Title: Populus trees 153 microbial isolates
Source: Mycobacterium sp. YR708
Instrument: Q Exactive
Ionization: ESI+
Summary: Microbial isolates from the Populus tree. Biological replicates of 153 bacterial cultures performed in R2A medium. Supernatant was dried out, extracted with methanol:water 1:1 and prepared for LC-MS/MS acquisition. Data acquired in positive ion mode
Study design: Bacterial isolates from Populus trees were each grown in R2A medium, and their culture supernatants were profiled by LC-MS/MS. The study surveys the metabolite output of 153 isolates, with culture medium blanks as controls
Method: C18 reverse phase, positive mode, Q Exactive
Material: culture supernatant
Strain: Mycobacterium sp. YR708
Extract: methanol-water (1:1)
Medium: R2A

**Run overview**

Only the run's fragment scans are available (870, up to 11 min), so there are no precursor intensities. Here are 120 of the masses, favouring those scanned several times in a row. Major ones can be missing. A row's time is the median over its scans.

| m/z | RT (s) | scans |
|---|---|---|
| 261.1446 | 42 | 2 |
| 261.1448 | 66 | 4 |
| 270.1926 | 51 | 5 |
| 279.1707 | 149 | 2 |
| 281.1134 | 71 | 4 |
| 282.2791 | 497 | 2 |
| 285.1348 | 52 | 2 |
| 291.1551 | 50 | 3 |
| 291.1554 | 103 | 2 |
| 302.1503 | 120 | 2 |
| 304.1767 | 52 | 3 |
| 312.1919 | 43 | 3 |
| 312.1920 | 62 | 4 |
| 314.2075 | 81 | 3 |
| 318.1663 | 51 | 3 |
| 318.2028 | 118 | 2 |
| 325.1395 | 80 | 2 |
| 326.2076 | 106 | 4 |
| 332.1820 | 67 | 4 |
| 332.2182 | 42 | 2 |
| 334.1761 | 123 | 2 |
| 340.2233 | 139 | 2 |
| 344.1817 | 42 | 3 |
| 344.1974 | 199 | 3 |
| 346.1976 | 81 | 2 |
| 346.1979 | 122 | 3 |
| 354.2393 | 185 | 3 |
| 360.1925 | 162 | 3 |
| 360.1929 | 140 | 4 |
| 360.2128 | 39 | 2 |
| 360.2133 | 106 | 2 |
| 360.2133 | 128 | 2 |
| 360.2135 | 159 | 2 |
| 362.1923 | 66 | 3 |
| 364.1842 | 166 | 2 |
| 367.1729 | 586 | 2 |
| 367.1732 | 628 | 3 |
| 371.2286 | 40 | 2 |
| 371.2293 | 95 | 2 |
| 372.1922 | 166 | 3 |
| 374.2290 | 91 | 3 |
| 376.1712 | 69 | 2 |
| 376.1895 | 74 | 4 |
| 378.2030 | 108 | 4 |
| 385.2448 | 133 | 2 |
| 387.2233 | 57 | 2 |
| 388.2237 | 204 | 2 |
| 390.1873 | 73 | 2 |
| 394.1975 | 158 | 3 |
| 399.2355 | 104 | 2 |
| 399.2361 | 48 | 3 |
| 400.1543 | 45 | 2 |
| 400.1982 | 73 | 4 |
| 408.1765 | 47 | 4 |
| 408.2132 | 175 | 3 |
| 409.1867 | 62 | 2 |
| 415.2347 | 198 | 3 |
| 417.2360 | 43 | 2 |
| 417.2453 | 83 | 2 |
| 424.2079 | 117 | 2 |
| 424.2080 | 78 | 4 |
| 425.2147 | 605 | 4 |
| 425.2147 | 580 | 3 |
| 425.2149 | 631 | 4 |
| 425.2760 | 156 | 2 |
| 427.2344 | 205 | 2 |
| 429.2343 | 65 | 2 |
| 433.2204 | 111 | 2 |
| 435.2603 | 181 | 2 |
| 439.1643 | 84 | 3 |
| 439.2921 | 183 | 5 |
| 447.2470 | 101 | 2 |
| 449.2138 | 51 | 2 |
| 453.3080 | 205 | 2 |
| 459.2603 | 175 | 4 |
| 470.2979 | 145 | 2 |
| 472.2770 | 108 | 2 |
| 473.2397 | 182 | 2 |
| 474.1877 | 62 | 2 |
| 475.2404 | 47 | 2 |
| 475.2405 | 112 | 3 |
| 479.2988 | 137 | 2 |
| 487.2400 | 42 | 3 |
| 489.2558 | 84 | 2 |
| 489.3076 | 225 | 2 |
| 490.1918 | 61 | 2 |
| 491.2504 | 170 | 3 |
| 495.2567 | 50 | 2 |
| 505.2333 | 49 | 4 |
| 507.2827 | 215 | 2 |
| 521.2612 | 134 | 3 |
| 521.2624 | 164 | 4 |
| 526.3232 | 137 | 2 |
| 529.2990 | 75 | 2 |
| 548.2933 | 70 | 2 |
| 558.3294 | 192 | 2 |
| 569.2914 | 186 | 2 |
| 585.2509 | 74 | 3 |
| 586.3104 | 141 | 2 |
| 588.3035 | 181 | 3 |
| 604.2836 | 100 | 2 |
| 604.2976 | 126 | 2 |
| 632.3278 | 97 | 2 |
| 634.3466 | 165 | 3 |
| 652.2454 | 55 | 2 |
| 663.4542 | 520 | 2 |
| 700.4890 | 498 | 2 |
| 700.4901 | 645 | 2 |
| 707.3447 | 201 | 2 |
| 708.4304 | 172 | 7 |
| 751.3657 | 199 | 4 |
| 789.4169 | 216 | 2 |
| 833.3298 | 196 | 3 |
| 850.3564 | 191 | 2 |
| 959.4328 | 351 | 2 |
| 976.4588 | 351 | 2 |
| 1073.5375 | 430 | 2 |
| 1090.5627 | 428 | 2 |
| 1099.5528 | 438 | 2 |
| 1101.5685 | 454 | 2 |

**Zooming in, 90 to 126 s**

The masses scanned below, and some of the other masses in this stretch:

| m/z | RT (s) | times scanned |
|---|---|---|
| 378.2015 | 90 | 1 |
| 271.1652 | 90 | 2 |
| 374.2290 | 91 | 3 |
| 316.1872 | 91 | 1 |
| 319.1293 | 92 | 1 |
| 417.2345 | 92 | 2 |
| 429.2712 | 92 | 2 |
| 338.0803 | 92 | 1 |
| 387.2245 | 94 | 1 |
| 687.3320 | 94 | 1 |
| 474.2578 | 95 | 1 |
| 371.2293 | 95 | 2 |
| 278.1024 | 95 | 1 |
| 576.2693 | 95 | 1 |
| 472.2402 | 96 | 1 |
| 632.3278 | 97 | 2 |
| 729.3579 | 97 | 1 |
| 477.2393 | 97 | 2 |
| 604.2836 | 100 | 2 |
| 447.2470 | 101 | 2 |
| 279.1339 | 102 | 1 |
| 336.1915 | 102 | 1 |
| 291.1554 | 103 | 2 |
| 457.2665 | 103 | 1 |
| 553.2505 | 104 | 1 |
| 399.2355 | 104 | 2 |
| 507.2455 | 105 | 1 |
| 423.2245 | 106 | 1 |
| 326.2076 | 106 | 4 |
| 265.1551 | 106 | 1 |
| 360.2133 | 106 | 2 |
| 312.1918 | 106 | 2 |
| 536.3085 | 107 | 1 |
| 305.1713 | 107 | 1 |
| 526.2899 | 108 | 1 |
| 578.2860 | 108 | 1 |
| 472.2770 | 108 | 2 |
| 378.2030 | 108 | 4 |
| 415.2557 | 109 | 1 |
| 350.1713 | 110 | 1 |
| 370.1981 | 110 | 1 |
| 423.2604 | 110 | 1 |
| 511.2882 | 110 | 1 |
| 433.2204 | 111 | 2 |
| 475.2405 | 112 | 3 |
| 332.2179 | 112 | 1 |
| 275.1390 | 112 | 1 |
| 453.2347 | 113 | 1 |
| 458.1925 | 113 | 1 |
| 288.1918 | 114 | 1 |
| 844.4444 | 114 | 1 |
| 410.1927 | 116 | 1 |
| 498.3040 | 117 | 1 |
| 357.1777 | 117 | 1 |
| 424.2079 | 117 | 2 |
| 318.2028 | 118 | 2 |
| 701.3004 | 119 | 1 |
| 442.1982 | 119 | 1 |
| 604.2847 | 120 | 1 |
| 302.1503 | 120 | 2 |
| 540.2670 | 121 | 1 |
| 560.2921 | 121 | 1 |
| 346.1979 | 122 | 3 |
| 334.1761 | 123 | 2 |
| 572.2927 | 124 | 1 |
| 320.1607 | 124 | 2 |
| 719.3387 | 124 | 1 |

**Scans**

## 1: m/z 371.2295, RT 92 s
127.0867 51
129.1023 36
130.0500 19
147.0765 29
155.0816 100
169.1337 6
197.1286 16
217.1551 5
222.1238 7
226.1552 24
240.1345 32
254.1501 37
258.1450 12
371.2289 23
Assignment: Likely formula C17H30N4O5 ([M+H]+, ion C17H31N4O5+). Likely class: Polypeptides.
Fragment ions: 371.2289 = precursor; 258.1450 = C11H20N3O4+; 254.1501 = C12H20N3O3+; 240.1345 = C11H18N3O3+; 226.1552 = C11H20N3O2+; 222.1238 = C11H16N3O2+; 217.1551 = C10H21N2O3+; 197.1286 = C10H17N2O2+; 169.1337 = C9H17N2O+; 155.0816 = C7H11N2O2+; 147.0765 = C5H11N2O3+; 130.0500 = C5H8NO3+; 127.0867 = C6H11N2O+

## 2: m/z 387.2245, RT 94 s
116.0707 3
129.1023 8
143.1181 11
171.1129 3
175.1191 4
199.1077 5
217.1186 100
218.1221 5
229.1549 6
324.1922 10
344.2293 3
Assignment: Tentative composition C17H31N4O6+.
Fragment ions: 324.1922 = C16H26N3O4+; 229.1549 = C11H21N2O3+; 217.1186 = C9H17N2O4+; 199.1077 = C9H15N2O3+; 143.1181 = C7H15N2O+

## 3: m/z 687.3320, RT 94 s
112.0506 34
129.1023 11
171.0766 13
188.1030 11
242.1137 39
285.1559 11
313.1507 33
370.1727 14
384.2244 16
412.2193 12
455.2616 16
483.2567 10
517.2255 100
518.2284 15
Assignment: Likely formula C28H46N8O12 ([M+H]+, ion C28H47N8O12+).
Fragment ions: 517.2255 = C20H33N6O10+; 370.1727 = C15H24N5O6+; 285.1559 = C12H21N4O4+; 242.1137 = C10H16N3O4+; 188.1030 = C7H14N3O3+; 171.0766 = C7H11N2O3+; 112.0506 = C4H6N3O+

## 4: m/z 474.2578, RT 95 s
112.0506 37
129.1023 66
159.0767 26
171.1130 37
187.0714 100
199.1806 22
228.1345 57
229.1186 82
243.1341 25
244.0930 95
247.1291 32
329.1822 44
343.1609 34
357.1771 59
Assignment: Tentative composition C20H36N5O8+.
Fragment ions: 357.1771 = C15H25N4O6+; 343.1609 = C14H23N4O6+; 329.1822 = C14H25N4O5+; 247.1291 = C10H19N2O5+; 244.0930 = C9H14N3O5+; 243.1341 = C11H19N2O4+; 229.1186 = C10H17N2O4+; 228.1345 = C10H18N3O3+; 199.1806 = C11H23N2O+; 187.0714 = C7H11N2O4+; 171.1130 = C8H15N2O2+; 159.0767 = C6H11N2O3+; 112.0506 = C4H6N3O+

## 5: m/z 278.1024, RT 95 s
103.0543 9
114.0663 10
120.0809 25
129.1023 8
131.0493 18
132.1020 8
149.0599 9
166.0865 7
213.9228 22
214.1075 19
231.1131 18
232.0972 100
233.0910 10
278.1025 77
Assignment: Likely formula C14H15NO5 ([M+H]+, ion C14H16NO5+). Likely class: Carboxylic acids and derivatives.
Fragment ions: 278.1025 = precursor; 232.0972 = C13H14NO3+; 166.0865 = C9H12NO2+; 149.0599 = C9H9O2+; 131.0493 = C9H7O+; 103.0543 = C8H7+
Ranked candidates: O=C(O)C1CCC(=O)N1C(Cc1ccccc1)C(=O)O as [M+H]+ (in silico), p=0.13; 2-[[(1R)-1-carboxy-2-phenylethyl]amino]pentanedioic acid, O=C(O)CCC(NC(Cc1ccccc1)C(=O)O)C(=O)O as [M+H-H2O]+, p=0.12; O=C(O)C1CC(=O)N(C(Cc2ccccc2)C(=O)O)C1 as [M+H]+, p=0.07; CC(=CC(=O)O)C(=O)NC(Cc1ccccc1)C(=O)O as [M+H]+, p=0.04; something else, p=0.64

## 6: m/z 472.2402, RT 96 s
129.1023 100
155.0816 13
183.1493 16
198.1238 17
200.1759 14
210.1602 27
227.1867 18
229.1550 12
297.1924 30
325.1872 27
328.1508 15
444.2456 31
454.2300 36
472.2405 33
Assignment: Tentative composition C20H34N5O8+. This scan alone may not settle the call.
Fragment ions: 472.2405 = precursor; 454.2300 = C20H32N5O7+; 444.2456 = C19H34N5O7+; 328.1508 = C14H22N3O6+; 297.1924 = C14H25N4O3+; 229.1550 = C11H21N2O3+; 227.1867 = C11H23N4O+; 210.1602 = C11H20N3O+; 200.1759 = C10H22N3O+; 198.1238 = C9H16N3O2+; 183.1493 = C10H19N2O+; 155.0816 = C7H11N2O2+

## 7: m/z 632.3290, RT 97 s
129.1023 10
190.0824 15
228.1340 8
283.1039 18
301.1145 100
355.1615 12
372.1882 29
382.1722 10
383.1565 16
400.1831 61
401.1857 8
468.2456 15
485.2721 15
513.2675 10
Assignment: Likely formula C26H45N7O11 ([M+H]+, ion C26H46N7O11+).
Fragment ions: 513.2675 = C22H37N6O8+; 301.1145 = C11H17N4O6+; 283.1039 = C11H15N4O5+; 228.1340 = C10H18N3O3+; 190.0824 = C6H12N3O4+

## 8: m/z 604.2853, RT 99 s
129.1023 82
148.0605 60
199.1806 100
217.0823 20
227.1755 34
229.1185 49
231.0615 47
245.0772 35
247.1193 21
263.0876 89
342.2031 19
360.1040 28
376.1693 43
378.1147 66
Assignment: Likely formula C25H41N5O12 ([M+H]+, ion C25H42N5O12+). Likely class: Carboxylic acids and derivatives.
Fragment ions: 378.1147 = C13H20N3O10+; 360.1040 = C13H18N3O9+; 342.2031 = C16H28N3O5+; 263.0876 = C9H15N2O7+; 247.1193 = C12H15N4O2+; 245.0772 = C9H13N2O6+; 231.0615 = C8H11N2O6+; 229.1185 = C10H17N2O4+; 227.1755 = C12H23N2O2+; 217.0823 = C8H13N2O5+; 199.1806 = C11H23N2O+; 148.0605 = C5H10NO4+

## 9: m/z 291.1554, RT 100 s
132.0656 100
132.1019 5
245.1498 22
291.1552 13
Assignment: Likely formula C12H22N2O6 ([M+H]+, ion C12H23N2O6+). Likely class: Carboxylic acids and derivatives.
Fragment ions: 291.1552 = precursor; 245.1498 = C11H21N2O4+; 132.1019 = C6H14NO2+; 132.0656 = C5H10NO3+

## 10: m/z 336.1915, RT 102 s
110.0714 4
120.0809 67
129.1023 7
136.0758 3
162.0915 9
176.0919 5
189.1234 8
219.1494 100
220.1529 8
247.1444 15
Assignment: Tentatively Phe-Val-Ala, CC(NC(=O)C(NC(=O)C(N)Cc1ccccc1)C(C)C)C(=O)O or a related isomer (C17H25N3O4, [M+H]+).
Fragment ions: 247.1444 = C14H19N2O2+; 219.1494 = C13H19N2O+; 189.1234 = C8H17N2O3+; 176.0919 = C7H14NO4+; 162.0915 = C10H12NO+; 110.0714 = C5H8N3+
Ranked candidates for C17H25N3O4 [M+H]+: Phe-Val-Ala, CC(NC(=O)C(NC(=O)C(N)Cc1ccccc1)C(C)C)C(=O)O, p=0.34; something else, p=0.66

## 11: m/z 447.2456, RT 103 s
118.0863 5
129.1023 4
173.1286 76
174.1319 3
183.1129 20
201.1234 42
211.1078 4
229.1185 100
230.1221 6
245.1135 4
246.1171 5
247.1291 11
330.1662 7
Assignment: Tentative composition C19H35N4O8+. This ion alone may not settle the call.
Fragment ions: 330.1662 = C14H24N3O6+; 247.1291 = C10H19N2O5+; 229.1185 = C10H17N2O4+; 211.1078 = C10H15N2O3+; 201.1234 = C9H17N2O3+; 183.1129 = C9H15N2O2+; 173.1286 = C8H17N2O2+; 118.0863 = C5H12NO2+

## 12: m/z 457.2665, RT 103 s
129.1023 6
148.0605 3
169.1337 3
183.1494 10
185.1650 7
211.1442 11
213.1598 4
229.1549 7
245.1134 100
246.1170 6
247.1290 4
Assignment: Tentative composition C21H37N4O7+.
Fragment ions: 247.1290 = C10H19N2O5+; 245.1134 = C10H17N2O5+; 229.1549 = C11H21N2O3+; 211.1442 = C11H19N2O2+; 185.1650 = C10H21N2O+; 183.1494 = C10H19N2O+

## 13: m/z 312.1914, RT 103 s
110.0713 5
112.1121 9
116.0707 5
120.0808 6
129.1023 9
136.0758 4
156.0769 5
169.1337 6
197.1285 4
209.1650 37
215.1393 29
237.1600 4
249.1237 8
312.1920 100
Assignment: Likely formula C15H25N3O4 ([M+H]+, ion C15H26N3O4+).
Fragment ions: 312.1920 = precursor; 249.1237 = C13H17N2O3+; 237.1600 = C13H21N2O2+; 215.1393 = C10H19N2O3+; 209.1650 = C12H21N2O+; 197.1285 = C10H17N2O2+; 169.1337 = C9H17N2O+; 156.0769 = C6H10N3O2+; 136.0758 = C8H10NO+; 116.0707 = C5H10NO2+; 112.1121 = C7H14N+; 110.0713 = C5H8N3+

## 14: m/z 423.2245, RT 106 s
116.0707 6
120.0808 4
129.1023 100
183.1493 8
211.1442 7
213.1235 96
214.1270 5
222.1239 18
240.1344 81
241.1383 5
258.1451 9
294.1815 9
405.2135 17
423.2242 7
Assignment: Tentatively Glu-Lys-Phe, NCCCCC(NC(=O)C(N)CCC(=O)O)C(=O)NC(Cc1ccccc1)C(=O)O or a related isomer (C20H30N4O6, [M+H]+).
Fragment ions: 423.2242 = precursor; 405.2135 = C20H29N4O5+; 294.1815 = C15H24N3O3+; 258.1451 = C11H20N3O4+; 240.1344 = C11H18N3O3+; 222.1239 = C11H16N3O2+; 213.1235 = C10H17N2O3+; 211.1442 = C11H19N2O2+; 183.1493 = C10H19N2O+; 116.0707 = C5H10NO2+
Ranked candidates for C20H30N4O6 [M+H]+: Glu-Lys-Phe, NCCCCC(NC(=O)C(N)CCC(=O)O)C(=O)NC(Cc1ccccc1)C(=O)O, p=0.22; something else, p=0.78

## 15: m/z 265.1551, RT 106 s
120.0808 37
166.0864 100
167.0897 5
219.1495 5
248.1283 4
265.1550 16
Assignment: Tentatively 2-(5-aminopentanoylamino)-3-phenylpropanoic acid, NCCCCC(=O)NC(Cc1ccccc1)C(=O)O or a related isomer (C14H20N2O3, [M+H]+). Likely class: Carboxylic acids and derivatives.
Fragment ions: 265.1550 = precursor; 219.1495 = C13H19N2O+; 166.0864 = C9H12NO2+
Ranked candidates for C14H20N2O3 [M+H]+: 2-(5-aminopentanoylamino)-3-phenylpropanoic acid, NCCCCC(=O)NC(Cc1ccccc1)C(=O)O, p=0.13; 2-(4-aminopentanoylamino)-3-phenylpropanoic acid, CC(N)CCC(=O)NC(Cc1ccccc1)C(=O)O, p=0.11; 2-[(4-amino-2-methylbutanoyl)amino]-3-phenylpropanoic acid, CC(CCN)C(=O)NC(Cc1ccccc1)C(=O)O, p=0.04; something else, p=0.72

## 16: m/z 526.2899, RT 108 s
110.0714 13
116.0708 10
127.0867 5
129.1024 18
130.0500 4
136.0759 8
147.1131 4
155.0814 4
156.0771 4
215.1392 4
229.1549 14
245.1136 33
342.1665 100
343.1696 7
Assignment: Tentative composition C24H40N5O8+.
Fragment ions: 342.1665 = C15H24N3O6+; 245.1136 = C10H17N2O5+; 229.1549 = C11H21N2O3+; 156.0771 = C6H10N3O2+; 155.0814 = C7H11N2O2+; 136.0759 = C8H10NO+; 130.0500 = C5H8NO3+; 127.0867 = C6H11N2O+; 116.0708 = C5H10NO2+; 110.0714 = C5H8N3+

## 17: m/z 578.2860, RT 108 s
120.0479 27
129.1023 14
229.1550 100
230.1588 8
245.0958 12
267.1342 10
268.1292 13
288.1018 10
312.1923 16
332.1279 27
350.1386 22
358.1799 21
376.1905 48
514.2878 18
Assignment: Tentative composition C24H44N5O9S+.
Fragment ions: 514.2878 = C23H40N5O8+; 376.1905 = C16H30N3O5S+; 358.1799 = C16H28N3O4S+; 350.1386 = C13H24N3O6S+; 332.1279 = C13H22N3O5S+; 312.1923 = C15H26N3O4+; 268.1292 = C12H18N3O4+; 267.1342 = C13H19N2O4+; 229.1550 = C11H21N2O3+; 120.0479 = C4H10NOS+

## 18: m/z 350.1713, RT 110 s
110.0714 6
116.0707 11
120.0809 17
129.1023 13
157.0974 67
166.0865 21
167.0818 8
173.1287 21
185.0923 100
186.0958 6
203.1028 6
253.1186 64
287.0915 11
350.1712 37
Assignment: Tentatively Pro-Ser-Phe, O=C(O)C(Cc1ccccc1)NC(=O)C(CO)NC(=O)C1CCCN1 or a related isomer (C17H23N3O5, [M+H]+).
Fragment ions: 350.1712 = precursor; 253.1186 = C12H17N2O4+; 203.1028 = C8H15N2O4+; 185.0923 = C8H13N2O3+; 173.1287 = C8H17N2O2+; 167.0818 = C8H11N2O2+; 166.0865 = C9H12NO2+; 157.0974 = C7H13N2O2+; 116.0707 = C5H10NO2+; 110.0714 = C5H8N3+

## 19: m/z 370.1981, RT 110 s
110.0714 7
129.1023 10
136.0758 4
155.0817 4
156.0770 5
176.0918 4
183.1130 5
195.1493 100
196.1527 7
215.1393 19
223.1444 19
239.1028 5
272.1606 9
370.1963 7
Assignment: Likely formula C17H27N3O6 ([M+H]+, ion C17H28N3O6+).
Fragment ions: 370.1963 = precursor; 272.1606 = C12H22N3O4+; 239.1028 = C11H15N2O4+; 223.1444 = C12H19N2O2+; 215.1393 = C10H19N2O3+; 195.1493 = C11H19N2O+; 183.1130 = C9H15N2O2+; 176.0918 = C7H14NO4+; 156.0770 = C6H10N3O2+; 136.0758 = C8H10NO+; 110.0714 = C5H8N3+

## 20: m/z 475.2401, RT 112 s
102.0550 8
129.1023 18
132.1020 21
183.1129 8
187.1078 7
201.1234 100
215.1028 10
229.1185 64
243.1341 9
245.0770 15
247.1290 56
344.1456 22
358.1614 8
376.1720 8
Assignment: Likely formula C20H34N4O9 ([M+H]+, ion C20H35N4O9+). This scan alone may not settle the call.
Fragment ions: 376.1720 = C15H26N3O8+; 358.1614 = C15H24N3O7+; 344.1456 = C14H22N3O7+; 247.1290 = C10H19N2O5+; 245.0770 = C9H13N2O6+; 243.1341 = C11H19N2O4+; 229.1185 = C10H17N2O4+; 215.1028 = C9H15N2O4+; 201.1234 = C9H17N2O3+; 187.1078 = C8H15N2O3+; 183.1129 = C9H15N2O2+; 132.1020 = C6H14NO2+; 102.0550 = C4H8NO2+

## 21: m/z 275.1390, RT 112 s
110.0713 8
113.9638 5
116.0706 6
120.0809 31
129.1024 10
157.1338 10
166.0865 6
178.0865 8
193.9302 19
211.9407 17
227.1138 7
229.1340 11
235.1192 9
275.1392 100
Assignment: Tentative composition C15H19N2O3+.

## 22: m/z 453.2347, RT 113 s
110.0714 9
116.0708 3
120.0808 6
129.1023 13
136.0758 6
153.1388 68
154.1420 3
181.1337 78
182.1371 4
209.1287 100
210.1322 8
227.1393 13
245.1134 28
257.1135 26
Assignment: Likely formula C21H32N4O7 ([M+H]+, ion C21H33N4O7+).
Fragment ions: 257.1135 = C11H17N2O5+; 245.1134 = C10H17N2O5+; 227.1393 = C11H19N2O3+; 209.1287 = C11H17N2O2+; 181.1337 = C10H17N2O+; 153.1388 = C9H17N2+; 136.0758 = C8H10NO+; 110.0714 = C5H8N3+

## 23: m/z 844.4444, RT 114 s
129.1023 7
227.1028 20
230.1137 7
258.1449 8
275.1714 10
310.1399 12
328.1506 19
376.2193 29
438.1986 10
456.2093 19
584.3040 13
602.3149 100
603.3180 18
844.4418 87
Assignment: Tentative composition C36H62N9O14+.
Fragment ions: 844.4418 = precursor; 328.1506 = C14H22N3O6+; 310.1399 = C14H20N3O5+; 275.1714 = C11H23N4O4+; 258.1449 = C11H20N3O4+; 230.1137 = C9H16N3O4+; 227.1028 = C10H15N2O4+

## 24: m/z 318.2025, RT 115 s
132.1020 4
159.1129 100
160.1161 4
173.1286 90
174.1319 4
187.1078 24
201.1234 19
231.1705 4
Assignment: Likely formula C14H27N3O5 ([M+H]+, ion C14H28N3O5+). Likely class: Carboxylic acids and derivatives.
Fragment ions: 231.1705 = C11H23N2O3+; 201.1234 = C9H17N2O3+; 187.1078 = C8H15N2O3+; 173.1286 = C8H17N2O2+; 159.1129 = C7H15N2O2+; 132.1020 = C6H14NO2+
Ranked candidates for C14H27N3O5 [M+H]+: Ser-Val-Leu, CC(C)CC(NC(=O)C(NC(=O)C(N)CO)C(C)C)C(=O)O, p=0.25; Ser-Val-Ile, CCC(C)C(NC(=O)C(NC(=O)C(N)CO)C(C)C)C(=O)O, p=0.12; something else, p=0.63

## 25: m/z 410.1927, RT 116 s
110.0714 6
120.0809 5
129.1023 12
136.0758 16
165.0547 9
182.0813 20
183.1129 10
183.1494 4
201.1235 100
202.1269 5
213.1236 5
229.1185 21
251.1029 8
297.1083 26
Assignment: Tentatively Ile-Asp-Tyr, CCC(C)C(N)C(=O)NC(CC(=O)O)C(=O)NC(Cc1ccc(O)cc1)C(=O)O or a related isomer (C19H27N3O7, [M+H]+). Likely class: Polypeptides.
Fragment ions: 297.1083 = C13H17N2O6+; 251.1029 = C12H15N2O4+; 229.1185 = C10H17N2O4+; 213.1236 = C10H17N2O3+; 201.1235 = C9H17N2O3+; 183.1494 = C10H19N2O+; 183.1129 = C9H15N2O2+; 182.0813 = C9H12NO3+; 165.0547 = C9H9O3+; 136.0758 = C8H10NO+; 110.0714 = C5H8N3+

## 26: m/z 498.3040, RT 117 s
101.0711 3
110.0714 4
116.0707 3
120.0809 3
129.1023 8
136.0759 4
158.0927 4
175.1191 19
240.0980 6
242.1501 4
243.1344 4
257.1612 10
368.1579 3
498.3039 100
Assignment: Tentative composition C22H40N7O6+. This ion alone may not settle the call.
Fragment ions: 498.3039 = precursor; 368.1579 = C15H22N5O6+; 257.1612 = C11H21N4O3+; 243.1344 = C11H19N2O4+; 242.1501 = C11H20N3O3+; 240.0980 = C10H14N3O4+; 175.1191 = C6H15N4O2+; 158.0927 = C6H12N3O2+; 136.0759 = C8H10NO+; 116.0707 = C5H10NO2+; 110.0714 = C5H8N3+; 101.0711 = C4H9N2O+

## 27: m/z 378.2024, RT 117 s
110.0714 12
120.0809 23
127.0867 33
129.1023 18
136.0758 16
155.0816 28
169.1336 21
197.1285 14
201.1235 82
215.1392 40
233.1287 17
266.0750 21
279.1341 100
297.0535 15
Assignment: Tentatively Val-Pro-Tyr, CC(C)C(N)C(=O)N1CCCC1C(=O)NC(Cc1ccc(O)cc1)C(=O)O or a related isomer (C19H27N3O5, [M+H]+). This scan alone may not settle the call.
Fragment ions: 279.1341 = C14H19N2O4+; 233.1287 = C13H17N2O2+; 215.1392 = C10H19N2O3+; 201.1235 = C9H17N2O3+; 197.1285 = C10H17N2O2+; 169.1336 = C9H17N2O+; 155.0816 = C7H11N2O2+; 136.0758 = C8H10NO+; 127.0867 = C6H11N2O+; 110.0714 = C5H8N3+

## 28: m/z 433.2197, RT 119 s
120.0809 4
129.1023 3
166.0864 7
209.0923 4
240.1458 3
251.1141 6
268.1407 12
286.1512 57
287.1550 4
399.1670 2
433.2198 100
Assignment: Likely formula C20H28N6O5 ([M+H]+, ion C20H29N6O5+). Likely class: Polypeptides.
Fragment ions: 433.2198 = precursor; 286.1512 = C11H20N5O4+; 268.1407 = C11H18N5O3+; 251.1141 = C11H15N4O3+; 240.1458 = C10H18N5O2+; 209.0923 = C10H13N2O3+; 166.0864 = C9H12NO2+

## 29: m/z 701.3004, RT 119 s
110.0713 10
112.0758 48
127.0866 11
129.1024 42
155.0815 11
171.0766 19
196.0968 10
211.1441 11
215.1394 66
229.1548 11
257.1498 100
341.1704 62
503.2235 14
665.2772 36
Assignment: By mass alone: 171.0766 C7H11N2O3+, 155.0815 C7H11N2O2+, 127.0866 C6H11N2O+, 112.0758 C6H10NO+, 110.0713 C5H8N3+. Tentative formulas, best first: C38H45N4O7S+ 0.09.

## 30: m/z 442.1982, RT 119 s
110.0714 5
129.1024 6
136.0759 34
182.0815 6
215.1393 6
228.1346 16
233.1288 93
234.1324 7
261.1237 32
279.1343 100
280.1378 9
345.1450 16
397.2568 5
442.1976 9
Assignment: Tentatively Pro-Tyr-Tyr, O=C(O)C(Cc1ccc(O)cc1)NC(=O)C(Cc1ccc(O)cc1)NC(=O)C1CCCN1 or a related isomer (C23H27N3O6, [M+H]+).
Fragment ions: 442.1976 = precursor; 345.1450 = C18H21N2O5+; 279.1343 = C14H19N2O4+; 261.1237 = C14H17N2O3+; 233.1288 = C13H17N2O2+; 228.1346 = C10H18N3O3+; 215.1393 = C10H19N2O3+; 182.0815 = C9H12NO3+; 136.0759 = C8H10NO+; 110.0714 = C5H8N3+
Ranked candidates for C23H27N3O6 [M+H]+: Pro-Tyr-Tyr, O=C(O)C(Cc1ccc(O)cc1)NC(=O)C(Cc1ccc(O)cc1)NC(=O)C1CCCN1, p=0.38; something else, p=0.62

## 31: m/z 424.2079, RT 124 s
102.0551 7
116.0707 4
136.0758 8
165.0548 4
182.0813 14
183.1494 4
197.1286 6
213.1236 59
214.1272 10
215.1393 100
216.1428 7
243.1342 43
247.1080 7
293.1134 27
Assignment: Tentatively Ile-Tyr-Glu, CCC(C)C(N)C(=O)NC(Cc1ccc(O)cc1)C(=O)NC(CCC(=O)O)C(=O)O or a related isomer (C20H29N3O7, [M+H]+).
Fragment ions: 293.1134 = C14H17N2O5+; 247.1080 = C13H15N2O3+; 243.1342 = C11H19N2O4+; 215.1393 = C10H19N2O3+; 213.1236 = C10H17N2O3+; 197.1286 = C10H17N2O2+; 183.1494 = C10H19N2O+; 182.0813 = C9H12NO3+; 165.0548 = C9H9O3+; 136.0758 = C8H10NO+; 116.0707 = C5H10NO2+; 102.0551 = C4H8NO2+

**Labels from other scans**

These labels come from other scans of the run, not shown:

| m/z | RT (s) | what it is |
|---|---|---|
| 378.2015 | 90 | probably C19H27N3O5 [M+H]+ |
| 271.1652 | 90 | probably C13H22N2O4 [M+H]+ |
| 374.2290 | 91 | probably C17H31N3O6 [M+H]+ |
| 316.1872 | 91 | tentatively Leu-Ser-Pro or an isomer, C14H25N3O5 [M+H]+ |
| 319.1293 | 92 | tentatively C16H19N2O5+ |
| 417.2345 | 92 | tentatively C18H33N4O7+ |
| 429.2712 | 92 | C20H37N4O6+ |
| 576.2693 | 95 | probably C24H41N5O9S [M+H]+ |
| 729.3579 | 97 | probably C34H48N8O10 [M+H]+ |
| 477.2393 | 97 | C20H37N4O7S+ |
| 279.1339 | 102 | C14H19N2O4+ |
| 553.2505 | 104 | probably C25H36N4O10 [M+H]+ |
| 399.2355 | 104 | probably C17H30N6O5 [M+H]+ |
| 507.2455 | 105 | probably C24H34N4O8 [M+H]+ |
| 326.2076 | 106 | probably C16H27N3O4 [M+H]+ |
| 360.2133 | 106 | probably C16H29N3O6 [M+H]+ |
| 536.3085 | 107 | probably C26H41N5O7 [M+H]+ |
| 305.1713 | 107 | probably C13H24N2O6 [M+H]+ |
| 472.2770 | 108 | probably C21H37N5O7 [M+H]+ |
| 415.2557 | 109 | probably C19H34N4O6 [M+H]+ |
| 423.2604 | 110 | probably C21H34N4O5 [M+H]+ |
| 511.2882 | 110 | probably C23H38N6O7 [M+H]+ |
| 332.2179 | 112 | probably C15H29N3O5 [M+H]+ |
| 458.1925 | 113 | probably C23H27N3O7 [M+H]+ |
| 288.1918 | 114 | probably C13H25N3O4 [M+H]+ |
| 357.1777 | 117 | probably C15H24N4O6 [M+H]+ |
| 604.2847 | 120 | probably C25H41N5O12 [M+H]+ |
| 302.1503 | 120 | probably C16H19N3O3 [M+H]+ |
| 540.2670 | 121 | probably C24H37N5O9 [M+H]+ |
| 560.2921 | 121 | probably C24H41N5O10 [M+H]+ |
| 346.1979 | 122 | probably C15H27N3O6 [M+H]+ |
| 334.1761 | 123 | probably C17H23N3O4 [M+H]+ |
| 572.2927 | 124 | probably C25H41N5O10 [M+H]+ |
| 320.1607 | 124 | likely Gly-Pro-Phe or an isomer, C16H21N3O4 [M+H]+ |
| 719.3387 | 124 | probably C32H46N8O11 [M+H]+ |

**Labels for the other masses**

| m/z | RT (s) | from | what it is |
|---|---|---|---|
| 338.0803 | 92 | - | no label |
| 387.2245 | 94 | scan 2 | tentatively C17H31N4O6+ |
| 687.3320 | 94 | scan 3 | probably C28H46N8O12 [M+H]+ |
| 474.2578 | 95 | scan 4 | tentatively C20H36N5O8+ |
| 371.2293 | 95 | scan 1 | probably C17H30N4O5 [M+H]+ |
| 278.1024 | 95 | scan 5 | probably C14H15NO5 [M+H]+ |
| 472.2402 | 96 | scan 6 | tentatively C20H34N5O8+ |
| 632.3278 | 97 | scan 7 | probably C26H45N7O11 [M+H]+ |
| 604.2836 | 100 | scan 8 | probably C25H41N5O12 [M+H]+ |
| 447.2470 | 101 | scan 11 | tentatively C19H35N4O8+ |
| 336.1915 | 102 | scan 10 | tentatively Phe-Val-Ala or an isomer, C17H25N3O4 [M+H]+ |
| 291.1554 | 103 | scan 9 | probably C12H22N2O6 [M+H]+ |
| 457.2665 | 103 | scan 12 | tentatively C21H37N4O7+ |
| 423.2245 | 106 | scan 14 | tentatively Glu-Lys-Phe or an isomer, C20H30N4O6 [M+H]+ |
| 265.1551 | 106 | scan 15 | tentatively 2-(5-aminopentanoylamino)-3-phenylpropanoic acid or an isomer, C14H20N2O3 [M+H]+ |
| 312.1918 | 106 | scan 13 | probably C15H25N3O4 [M+H]+ |
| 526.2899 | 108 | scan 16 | tentatively C24H40N5O8+ |
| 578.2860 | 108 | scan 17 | tentatively C24H44N5O9S+ |
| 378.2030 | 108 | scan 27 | tentatively Val-Pro-Tyr or an isomer, C19H27N3O5 [M+H]+ |
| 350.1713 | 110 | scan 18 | tentatively Pro-Ser-Phe or an isomer, C17H23N3O5 [M+H]+ |
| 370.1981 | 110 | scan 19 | probably C17H27N3O6 [M+H]+ |
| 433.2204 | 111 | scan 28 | probably C20H28N6O5 [M+H]+ |
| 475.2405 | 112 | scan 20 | probably C20H34N4O9 [M+H]+ |
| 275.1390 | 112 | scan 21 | tentatively C15H19N2O3+ |
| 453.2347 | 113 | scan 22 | probably C21H32N4O7 [M+H]+ |
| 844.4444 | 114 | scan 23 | tentatively C36H62N9O14+ |
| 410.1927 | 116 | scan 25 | tentatively Ile-Asp-Tyr or an isomer, C19H27N3O7 [M+H]+ |
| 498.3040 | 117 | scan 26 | tentatively C22H40N7O6+ |
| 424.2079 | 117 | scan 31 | tentatively Ile-Tyr-Glu or an isomer, C20H29N3O7 [M+H]+ |
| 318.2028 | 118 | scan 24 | probably C14H27N3O5 [M+H]+ |
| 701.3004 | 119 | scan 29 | no label |
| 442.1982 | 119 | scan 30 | tentatively Pro-Tyr-Tyr or an isomer, C23H27N3O6 [M+H]+ |